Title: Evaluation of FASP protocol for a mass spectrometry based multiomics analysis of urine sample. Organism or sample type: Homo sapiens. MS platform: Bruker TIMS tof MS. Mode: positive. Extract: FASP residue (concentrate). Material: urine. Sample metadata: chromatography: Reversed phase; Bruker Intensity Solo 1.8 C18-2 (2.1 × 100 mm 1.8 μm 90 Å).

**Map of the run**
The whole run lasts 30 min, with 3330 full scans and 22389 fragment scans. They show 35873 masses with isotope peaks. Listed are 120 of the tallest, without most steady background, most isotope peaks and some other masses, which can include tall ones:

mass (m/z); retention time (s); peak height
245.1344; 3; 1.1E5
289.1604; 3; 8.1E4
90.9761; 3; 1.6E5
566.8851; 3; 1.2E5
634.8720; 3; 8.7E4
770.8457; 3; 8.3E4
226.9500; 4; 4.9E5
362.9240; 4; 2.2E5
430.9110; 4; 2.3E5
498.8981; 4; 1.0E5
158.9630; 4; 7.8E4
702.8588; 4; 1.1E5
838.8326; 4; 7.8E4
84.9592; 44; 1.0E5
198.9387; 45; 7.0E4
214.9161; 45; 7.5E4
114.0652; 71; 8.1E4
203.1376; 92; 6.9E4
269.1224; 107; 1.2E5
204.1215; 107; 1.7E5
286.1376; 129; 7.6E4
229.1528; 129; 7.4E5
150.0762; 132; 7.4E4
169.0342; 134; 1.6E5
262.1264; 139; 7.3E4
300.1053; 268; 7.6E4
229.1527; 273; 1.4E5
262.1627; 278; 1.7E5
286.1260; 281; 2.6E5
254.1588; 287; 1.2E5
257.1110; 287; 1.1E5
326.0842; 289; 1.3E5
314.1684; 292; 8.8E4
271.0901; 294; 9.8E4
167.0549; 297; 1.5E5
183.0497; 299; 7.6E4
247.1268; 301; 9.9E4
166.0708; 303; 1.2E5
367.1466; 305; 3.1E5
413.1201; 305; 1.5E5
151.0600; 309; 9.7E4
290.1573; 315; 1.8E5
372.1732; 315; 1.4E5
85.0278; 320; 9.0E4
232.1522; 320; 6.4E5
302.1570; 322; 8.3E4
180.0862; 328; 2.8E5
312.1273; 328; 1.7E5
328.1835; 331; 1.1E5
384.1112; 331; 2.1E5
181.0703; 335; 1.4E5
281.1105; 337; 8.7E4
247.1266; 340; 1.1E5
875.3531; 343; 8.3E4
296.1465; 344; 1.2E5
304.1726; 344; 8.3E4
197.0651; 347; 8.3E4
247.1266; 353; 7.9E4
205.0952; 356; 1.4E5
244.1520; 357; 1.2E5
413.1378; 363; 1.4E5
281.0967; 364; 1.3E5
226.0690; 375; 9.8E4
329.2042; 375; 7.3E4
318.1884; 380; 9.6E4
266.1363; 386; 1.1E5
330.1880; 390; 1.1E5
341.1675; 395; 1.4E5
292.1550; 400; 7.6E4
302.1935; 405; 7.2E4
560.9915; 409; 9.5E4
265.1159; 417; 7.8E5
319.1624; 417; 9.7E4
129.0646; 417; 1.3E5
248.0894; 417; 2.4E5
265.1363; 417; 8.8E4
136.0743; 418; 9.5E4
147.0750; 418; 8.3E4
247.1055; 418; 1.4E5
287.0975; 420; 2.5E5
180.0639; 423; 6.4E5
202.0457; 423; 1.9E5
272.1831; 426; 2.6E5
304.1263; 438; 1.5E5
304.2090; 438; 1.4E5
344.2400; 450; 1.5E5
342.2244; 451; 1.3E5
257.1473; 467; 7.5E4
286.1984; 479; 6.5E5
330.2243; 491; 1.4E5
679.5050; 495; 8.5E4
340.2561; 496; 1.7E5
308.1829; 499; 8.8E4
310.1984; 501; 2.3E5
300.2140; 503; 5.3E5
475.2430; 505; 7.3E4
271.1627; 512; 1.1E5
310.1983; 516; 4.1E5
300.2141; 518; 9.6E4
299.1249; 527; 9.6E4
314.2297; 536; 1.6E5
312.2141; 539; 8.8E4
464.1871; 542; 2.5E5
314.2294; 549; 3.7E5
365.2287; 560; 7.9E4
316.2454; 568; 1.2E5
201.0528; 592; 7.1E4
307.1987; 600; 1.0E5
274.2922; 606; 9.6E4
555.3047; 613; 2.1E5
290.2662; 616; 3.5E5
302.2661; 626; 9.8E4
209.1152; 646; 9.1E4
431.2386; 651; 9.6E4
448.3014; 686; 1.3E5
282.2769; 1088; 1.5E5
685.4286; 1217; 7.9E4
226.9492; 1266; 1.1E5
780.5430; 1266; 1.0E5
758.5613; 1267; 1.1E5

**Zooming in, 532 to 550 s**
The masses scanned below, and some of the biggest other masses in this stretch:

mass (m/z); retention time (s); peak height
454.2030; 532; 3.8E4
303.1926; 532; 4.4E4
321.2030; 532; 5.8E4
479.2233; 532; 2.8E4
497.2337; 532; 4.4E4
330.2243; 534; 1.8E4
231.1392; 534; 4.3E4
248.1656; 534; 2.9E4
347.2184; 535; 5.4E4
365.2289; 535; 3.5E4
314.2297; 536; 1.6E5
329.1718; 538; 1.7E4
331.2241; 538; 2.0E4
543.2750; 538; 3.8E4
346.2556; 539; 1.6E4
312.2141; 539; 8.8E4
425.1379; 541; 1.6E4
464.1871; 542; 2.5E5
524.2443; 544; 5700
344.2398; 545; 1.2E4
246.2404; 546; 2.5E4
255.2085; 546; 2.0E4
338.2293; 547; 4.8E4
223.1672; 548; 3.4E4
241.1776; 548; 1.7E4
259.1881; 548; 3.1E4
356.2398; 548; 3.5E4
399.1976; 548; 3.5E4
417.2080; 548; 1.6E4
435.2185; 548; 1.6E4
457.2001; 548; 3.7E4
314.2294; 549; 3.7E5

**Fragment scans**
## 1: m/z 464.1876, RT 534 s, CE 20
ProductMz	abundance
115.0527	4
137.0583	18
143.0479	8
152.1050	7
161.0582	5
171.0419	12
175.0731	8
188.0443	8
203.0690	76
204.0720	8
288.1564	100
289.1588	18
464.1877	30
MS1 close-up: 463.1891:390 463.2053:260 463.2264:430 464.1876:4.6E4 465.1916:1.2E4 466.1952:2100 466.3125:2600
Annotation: C23H30NO9+; most likely C23H29NO9 as [M+H]+. No structure assigned.
Structure candidates for C23H29NO9 [M+H]+, most likely first:
COc1cc(C=CC=CC(=O)N2CCCCC2)ccc1OC1OC(C(=O)O)C(O)C(O)C1O (in silico) (21%)
COc1ccc(C=CC=CC(=O)N2CCCCC2)cc1OC1OC(C(=O)O)C(O)C(O)C1O (in silico) (3%)
not listed (76%)
Peaks:
115.0527 C9H7+
137.0583 C8H9O2+
143.0479 C10H7O+
152.1050 C9H14NO+
161.0582 C10H9O2+
171.0419 C11H7O2+
203.0690 C12H11O3+
288.1564 C17H22NO3+
464.1877 C23H30NO9+ (precursor)

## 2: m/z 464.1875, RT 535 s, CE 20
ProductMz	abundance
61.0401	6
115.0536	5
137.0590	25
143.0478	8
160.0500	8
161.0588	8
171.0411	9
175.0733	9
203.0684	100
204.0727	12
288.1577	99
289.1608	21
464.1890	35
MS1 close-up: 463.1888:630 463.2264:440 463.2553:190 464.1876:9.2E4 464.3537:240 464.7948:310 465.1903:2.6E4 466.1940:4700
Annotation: C23H30NO9+; most likely C23H29NO9 as [M+H]+. No structure assigned. Class: Organooxygen compounds.
Structure candidates for C23H29NO9 [M+H]+, most likely first:
COc1cc(C=CC=CC(=O)N2CCCCC2)ccc1OC1OC(C(=O)O)C(O)C(O)C1O (in silico) (21%)
COc1ccc(C=CC=CC(=O)N2CCCCC2)cc1OC1OC(C(=O)O)C(O)C(O)C1O (in silico) (3%)
not listed (76%)
Peaks:
115.0536 C9H7+
137.0590 C8H9O2+
143.0478 C10H7O+
161.0588 C10H9O2+
175.0733 C11H11O2+
203.0684 C12H11O3+
288.1577 C17H22NO3+
464.1890 C23H30NO9+ (precursor)

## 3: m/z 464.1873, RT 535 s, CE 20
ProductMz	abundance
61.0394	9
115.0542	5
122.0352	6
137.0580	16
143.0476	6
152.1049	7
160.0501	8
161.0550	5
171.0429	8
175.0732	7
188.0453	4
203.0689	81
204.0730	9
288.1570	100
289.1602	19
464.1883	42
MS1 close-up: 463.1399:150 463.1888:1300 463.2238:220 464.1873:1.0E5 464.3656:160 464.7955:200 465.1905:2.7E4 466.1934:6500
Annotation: C23H30NO9+; most likely C23H29NO9 as [M+H]+. No structure assigned. Class: Organooxygen compounds.
Structure candidates for C23H29NO9 [M+H]+, most likely first:
COc1cc(C=CC=CC(=O)N2CCCCC2)ccc1OC1OC(C(=O)O)C(O)C(O)C1O (in silico) (21%)
COc1ccc(C=CC=CC(=O)N2CCCCC2)cc1OC1OC(C(=O)O)C(O)C(O)C1O (in silico) (3%)
not listed (76%)
Peaks:
115.0542 C9H7+
137.0580 C8H9O2+
143.0476 C10H7O+
152.1049 C9H14NO+
171.0429 C11H7O2+
175.0732 C11H11O2+
203.0689 C12H11O3+
288.1570 C17H22NO3+
464.1883 C23H30NO9+ (precursor)

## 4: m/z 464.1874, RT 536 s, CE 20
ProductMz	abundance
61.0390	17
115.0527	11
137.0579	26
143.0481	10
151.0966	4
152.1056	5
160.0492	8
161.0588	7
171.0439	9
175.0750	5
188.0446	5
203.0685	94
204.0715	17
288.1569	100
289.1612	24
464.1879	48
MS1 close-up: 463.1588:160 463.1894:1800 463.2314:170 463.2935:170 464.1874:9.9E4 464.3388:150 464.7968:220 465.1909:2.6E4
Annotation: C23H30NO9+; most likely C23H29NO9 as [M+H]+. No structure assigned.
Structure candidates for C23H29NO9 [M+H]+, most likely first:
COc1cc(C=CC=CC(=O)N2CCCCC2)ccc1OC1OC(C(=O)O)C(O)C(O)C1O (in silico) (21%)
COc1ccc(C=CC=CC(=O)N2CCCCC2)cc1OC1OC(C(=O)O)C(O)C(O)C1O (in silico) (3%)
not listed (76%)
Peaks:
115.0527 C9H7+
137.0579 C8H9O2+
143.0481 C10H7O+
152.1056 C9H14NO+
161.0588 C10H9O2+
175.0750 C11H11O2+
203.0685 C12H11O3+
288.1569 C17H22NO3+
464.1879 C23H30NO9+ (precursor)

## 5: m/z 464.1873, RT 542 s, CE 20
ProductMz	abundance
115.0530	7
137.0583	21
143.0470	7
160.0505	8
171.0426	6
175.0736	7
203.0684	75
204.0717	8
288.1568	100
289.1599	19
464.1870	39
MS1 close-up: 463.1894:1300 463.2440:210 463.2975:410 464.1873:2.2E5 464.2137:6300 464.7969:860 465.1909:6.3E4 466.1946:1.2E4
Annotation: C23H30NO9+; most likely C23H29NO9 as [M+H]+. No structure assigned. Class: Organooxygen compounds.
Structure candidates for C23H29NO9 [M+H]+, most likely first:
COc1cc(C=CC=CC(=O)N2CCCCC2)ccc1OC1OC(C(=O)O)C(O)C(O)C1O (in silico) (21%)
COc1ccc(C=CC=CC(=O)N2CCCCC2)cc1OC1OC(C(=O)O)C(O)C(O)C1O (in silico) (3%)
not listed (76%)
Peaks:
115.0530 C9H7+
137.0583 C8H9O2+
171.0426 C11H7O2+
175.0736 C11H11O2+
203.0684 C12H11O3+
288.1568 C17H22NO3+
464.1870 C23H30NO9+ (precursor)

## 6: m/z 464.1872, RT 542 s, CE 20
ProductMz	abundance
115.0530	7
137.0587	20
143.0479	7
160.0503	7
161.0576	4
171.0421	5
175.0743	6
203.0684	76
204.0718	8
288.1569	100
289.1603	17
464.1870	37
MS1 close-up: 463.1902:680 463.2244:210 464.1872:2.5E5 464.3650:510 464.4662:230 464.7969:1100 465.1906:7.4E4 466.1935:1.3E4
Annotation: C23H30NO9+; most likely C23H29NO9 as [M+H]+. No structure assigned.
Structure candidates for C23H29NO9 [M+H]+, most likely first:
COc1cc(C=CC=CC(=O)N2CCCCC2)ccc1OC1OC(C(=O)O)C(O)C(O)C1O (in silico) (21%)
COc1ccc(C=CC=CC(=O)N2CCCCC2)cc1OC1OC(C(=O)O)C(O)C(O)C1O (in silico) (3%)
not listed (76%)
Peaks:
115.0530 C9H7+
137.0587 C8H9O2+
143.0479 C10H7O+
161.0576 C10H9O2+
171.0421 C11H7O2+
175.0743 C11H11O2+
203.0684 C12H11O3+
288.1569 C17H22NO3+
464.1870 C23H30NO9+ (precursor)

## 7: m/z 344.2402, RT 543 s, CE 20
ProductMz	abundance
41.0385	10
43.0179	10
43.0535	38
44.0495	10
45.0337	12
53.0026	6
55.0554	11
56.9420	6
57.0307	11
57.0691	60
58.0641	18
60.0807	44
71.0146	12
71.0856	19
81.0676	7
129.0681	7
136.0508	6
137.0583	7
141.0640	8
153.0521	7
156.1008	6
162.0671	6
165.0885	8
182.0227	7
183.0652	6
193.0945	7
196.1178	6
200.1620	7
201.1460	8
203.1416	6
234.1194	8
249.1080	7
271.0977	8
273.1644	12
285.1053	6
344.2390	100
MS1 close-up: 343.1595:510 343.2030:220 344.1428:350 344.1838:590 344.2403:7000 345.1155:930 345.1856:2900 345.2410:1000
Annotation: Ion formula probably C18H34NO5+.
Peaks:
41.0385 C3H5+
43.0179 C2H3O+
43.0535 C3H7+
44.0495 C2H6N+
45.0337 C2H5O+
53.0026 C3HO+
57.0691 C4H9+
58.0641 C3H8N+
60.0807 C3H10N+
71.0856 C5H11+
129.0681 C10H9+
136.0508 C8H8O2+•
137.0583 C8H9O2+
156.1008 C8H14NO2+
162.0671 C10H10O2+•
344.2390 C18H34NO5+ (precursor)

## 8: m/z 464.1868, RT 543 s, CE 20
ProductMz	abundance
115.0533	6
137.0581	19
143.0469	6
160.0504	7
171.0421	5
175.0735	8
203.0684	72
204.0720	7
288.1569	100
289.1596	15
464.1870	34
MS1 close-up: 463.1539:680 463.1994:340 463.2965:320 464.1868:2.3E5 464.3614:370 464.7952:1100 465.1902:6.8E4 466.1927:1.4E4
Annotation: C23H30NO9+; most likely C23H29NO9 as [M+H]+. No structure assigned.
Structure candidates for C23H29NO9 [M+H]+, most likely first:
COc1cc(C=CC=CC(=O)N2CCCCC2)ccc1OC1OC(C(=O)O)C(O)C(O)C1O (in silico) (21%)
COc1ccc(C=CC=CC(=O)N2CCCCC2)cc1OC1OC(C(=O)O)C(O)C(O)C1O (in silico) (3%)
not listed (76%)
Peaks:
115.0533 C9H7+
137.0581 C8H9O2+
171.0421 C11H7O2+
175.0735 C11H11O2+
203.0684 C12H11O3+
288.1569 C17H22NO3+
464.1870 C23H30NO9+ (precursor)

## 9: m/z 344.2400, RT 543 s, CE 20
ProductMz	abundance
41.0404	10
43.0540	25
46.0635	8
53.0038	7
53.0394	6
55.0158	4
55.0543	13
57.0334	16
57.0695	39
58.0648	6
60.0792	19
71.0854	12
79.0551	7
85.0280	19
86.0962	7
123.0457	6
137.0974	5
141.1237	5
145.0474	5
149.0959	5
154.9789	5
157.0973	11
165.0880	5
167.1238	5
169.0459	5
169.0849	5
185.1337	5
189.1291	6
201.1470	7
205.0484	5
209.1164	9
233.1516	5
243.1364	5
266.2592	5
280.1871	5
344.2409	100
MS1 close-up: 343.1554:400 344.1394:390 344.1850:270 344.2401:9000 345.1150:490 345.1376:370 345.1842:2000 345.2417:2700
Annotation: [M+H]+ of CAR 11:1;O, C18H33NO5 (rule-based lipid annotation). The places of the oxygens and of any double bond are not determined.
Peaks:
43.0540 C3H7+
55.0543 C4H7+
57.0334 C3H5O+
57.0695 C4H9+
58.0648 C3H8N+
71.0854 C5H11+
85.0280 C4H5O2+
86.0962 C5H12N+
149.0959 C10H13O+
169.0849 C9H13O3+
201.1470 C11H21O3+
233.1516 C15H21O2+
344.2409 C18H34NO5+ (precursor)

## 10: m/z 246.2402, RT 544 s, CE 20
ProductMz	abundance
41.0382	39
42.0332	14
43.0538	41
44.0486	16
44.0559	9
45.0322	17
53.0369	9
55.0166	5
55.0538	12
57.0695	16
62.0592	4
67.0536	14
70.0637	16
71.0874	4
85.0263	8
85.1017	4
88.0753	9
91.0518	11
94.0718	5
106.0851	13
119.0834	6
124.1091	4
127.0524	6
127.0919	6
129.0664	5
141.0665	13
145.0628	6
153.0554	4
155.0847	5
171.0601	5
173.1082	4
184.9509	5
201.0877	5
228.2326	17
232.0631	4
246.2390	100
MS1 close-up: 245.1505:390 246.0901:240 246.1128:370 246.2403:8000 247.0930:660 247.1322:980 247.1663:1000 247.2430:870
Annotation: Small ions: 106.0851 C4H12NO2+, 62.0592 C2H8NO+, 43.0538 C3H7+, 42.0332 C2H4N+, 41.0382 C3H5+.

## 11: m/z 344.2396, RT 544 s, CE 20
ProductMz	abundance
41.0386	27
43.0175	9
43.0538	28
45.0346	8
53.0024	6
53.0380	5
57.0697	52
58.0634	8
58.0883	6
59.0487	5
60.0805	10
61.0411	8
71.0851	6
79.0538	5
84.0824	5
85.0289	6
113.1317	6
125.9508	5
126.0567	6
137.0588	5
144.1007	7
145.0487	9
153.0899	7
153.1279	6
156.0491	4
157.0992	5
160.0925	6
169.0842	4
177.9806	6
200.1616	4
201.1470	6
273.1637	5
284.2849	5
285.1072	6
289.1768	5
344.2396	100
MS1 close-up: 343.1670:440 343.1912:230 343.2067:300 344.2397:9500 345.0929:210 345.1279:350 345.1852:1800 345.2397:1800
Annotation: Ion formula probably C18H34NO5+.
Peaks:
41.0386 C3H5+
43.0175 C2H3O+
43.0538 C3H7+
53.0024 C3HO+
53.0380 C4H5+
57.0697 C4H9+
59.0487 C3H7O+
60.0805 C3H10N+
71.0851 C5H11+
79.0538 C6H7+
113.1317 C8H17+
137.0588 C8H9O2+
144.1007 C7H14NO2+
145.0487 C6H9O4+
153.0899 C9H13O2+
157.0992 C12H13+
169.0842 C9H13O3+
201.1470 C11H21O3+
344.2396 C18H34NO5+ (precursor)

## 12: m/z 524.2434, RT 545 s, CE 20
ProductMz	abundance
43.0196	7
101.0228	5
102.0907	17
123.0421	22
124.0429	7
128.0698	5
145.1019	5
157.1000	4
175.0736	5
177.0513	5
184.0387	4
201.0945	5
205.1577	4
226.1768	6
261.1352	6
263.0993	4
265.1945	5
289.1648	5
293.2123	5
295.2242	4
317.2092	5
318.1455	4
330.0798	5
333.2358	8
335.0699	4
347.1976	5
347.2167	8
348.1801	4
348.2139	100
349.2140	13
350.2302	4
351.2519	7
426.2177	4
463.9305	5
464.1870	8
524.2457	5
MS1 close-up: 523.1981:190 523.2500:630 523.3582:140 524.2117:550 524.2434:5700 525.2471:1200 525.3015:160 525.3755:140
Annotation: Ion formula probably C26H38NO10+. This scan alone may not settle the call.
Peaks:
101.0228 C4H5O3+
102.0907 C5H12NO+
128.0698 C6H10NO2+
157.1000 C12H13+
175.0736 C11H11O2+
184.0387 C11H6NO2+
205.1577 C14H21O+
295.2242 C18H31O3+
317.2092 C20H29O3+
330.0798 C13H16NO9+
347.1976 C24H27O2+
348.2139 C20H30NO4+
349.2140 C24H29O2+
350.2302 C20H32NO4+
464.1870 C23H30NO9+ loss of C3H8O
524.2457 C26H38NO10+ (precursor)

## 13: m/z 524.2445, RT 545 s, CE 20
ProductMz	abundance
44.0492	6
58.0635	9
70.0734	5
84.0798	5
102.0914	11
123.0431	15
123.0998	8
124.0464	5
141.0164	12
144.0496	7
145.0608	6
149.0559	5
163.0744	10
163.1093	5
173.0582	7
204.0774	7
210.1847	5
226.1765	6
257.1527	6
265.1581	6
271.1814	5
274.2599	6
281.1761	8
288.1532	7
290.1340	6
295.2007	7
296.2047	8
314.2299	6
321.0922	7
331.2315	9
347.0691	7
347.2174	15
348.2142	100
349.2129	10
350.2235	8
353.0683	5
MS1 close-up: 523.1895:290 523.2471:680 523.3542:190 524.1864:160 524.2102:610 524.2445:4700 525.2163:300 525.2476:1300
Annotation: Ion formula probably C26H38NO10+.
Peaks:
44.0492 C2H6N+
84.0798 C5H10N+
102.0914 C5H12NO+
123.0431 C7H7O2+
141.0164 C6H5O4+
163.0744 C10H11O2+
173.0582 C11H9O2+
296.2047 C13H30NO6+
314.2299 C17H32NO4+
348.2142 C20H30NO4+
349.2129 C24H29O2+

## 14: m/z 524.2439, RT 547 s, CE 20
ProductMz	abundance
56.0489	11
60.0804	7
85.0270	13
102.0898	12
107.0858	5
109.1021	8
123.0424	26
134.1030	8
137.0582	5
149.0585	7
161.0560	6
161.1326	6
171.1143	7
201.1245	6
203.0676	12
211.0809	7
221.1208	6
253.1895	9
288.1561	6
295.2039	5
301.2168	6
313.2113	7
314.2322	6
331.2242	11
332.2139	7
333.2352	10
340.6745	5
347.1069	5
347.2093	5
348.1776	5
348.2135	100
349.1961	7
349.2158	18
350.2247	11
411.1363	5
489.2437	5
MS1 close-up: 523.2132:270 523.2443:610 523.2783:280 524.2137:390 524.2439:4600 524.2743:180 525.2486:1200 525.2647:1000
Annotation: Ion formula probably C26H38NO10+. This scan alone may not settle the call.
Peaks:
56.0489 C3H6N+
60.0804 C3H10N+
85.0270 C4H5O2+
102.0898 C5H12NO+
123.0424 C7H7O2+
137.0582 C8H9O2+
149.0585 C9H9O2+
295.2039 C21H27O+
331.2242 C21H31O3+
348.1776 C19H26NO5+
348.2135 C20H30NO4+

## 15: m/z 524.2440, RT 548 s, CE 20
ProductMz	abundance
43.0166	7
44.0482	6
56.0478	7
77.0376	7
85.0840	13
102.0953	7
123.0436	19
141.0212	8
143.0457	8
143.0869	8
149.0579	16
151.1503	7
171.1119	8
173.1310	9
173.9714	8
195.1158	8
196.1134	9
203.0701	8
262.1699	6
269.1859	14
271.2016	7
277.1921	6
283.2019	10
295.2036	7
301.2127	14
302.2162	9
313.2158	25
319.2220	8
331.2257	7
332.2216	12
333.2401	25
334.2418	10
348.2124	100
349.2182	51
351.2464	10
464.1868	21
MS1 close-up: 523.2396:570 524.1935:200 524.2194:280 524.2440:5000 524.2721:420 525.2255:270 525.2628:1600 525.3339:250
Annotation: Ion formula probably C26H38NO10+.
Peaks:
43.0166 C2H3O+
44.0482 C2H6N+
77.0376 C6H5+
123.0436 C7H7O2+
149.0579 C9H9O2+
173.1310 C13H17+
195.1158 C15H15+
277.1921 C21H25+
295.2036 C21H27O+
333.2401 C21H33O3+
464.1868 C23H30NO9+ loss of C3H8O

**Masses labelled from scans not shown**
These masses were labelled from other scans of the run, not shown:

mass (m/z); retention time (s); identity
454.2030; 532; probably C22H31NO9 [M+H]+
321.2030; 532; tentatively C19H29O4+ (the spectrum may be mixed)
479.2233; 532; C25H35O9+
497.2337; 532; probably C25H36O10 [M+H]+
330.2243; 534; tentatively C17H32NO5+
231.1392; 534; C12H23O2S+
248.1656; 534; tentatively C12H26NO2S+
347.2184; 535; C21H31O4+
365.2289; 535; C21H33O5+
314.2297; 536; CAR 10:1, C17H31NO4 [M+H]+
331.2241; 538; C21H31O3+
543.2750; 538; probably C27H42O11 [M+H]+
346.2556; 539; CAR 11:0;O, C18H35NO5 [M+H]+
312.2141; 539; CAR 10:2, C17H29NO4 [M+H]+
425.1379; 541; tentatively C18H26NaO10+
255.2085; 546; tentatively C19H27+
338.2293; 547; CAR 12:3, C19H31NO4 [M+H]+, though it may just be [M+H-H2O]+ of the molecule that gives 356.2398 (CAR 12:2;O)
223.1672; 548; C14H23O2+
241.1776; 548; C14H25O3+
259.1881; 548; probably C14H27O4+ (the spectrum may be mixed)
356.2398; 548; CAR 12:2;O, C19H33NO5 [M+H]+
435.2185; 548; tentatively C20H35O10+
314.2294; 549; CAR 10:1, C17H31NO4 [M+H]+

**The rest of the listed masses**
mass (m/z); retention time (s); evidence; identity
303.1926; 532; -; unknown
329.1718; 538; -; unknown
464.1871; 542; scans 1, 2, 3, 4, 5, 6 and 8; probably C23H29NO9 [M+H]+
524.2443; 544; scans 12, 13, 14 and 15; tentatively C26H38NO10+
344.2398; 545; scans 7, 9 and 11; CAR 11:1;O, C18H33NO5 [M+H]+
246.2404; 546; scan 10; unknown
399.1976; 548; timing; probably [M+H-2H2O]+ of the molecule that gives 435.2185 (tentatively C20H34O10)
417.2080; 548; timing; probably [M+H-H2O]+ of the molecule that gives 435.2185 (tentatively C20H34O10)
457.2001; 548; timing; probably [M+Na]+ of the molecule that gives 435.2185 (tentatively C20H34O10)

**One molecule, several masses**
- At 548 s, 4 masses probably come from one molecule, C20H34O10: 435.2185 [M+H]+, 457.2001 [M+Na]+, 417.2080 [M+H-H2O]+ and 399.1976 [M+H-2H2O]+.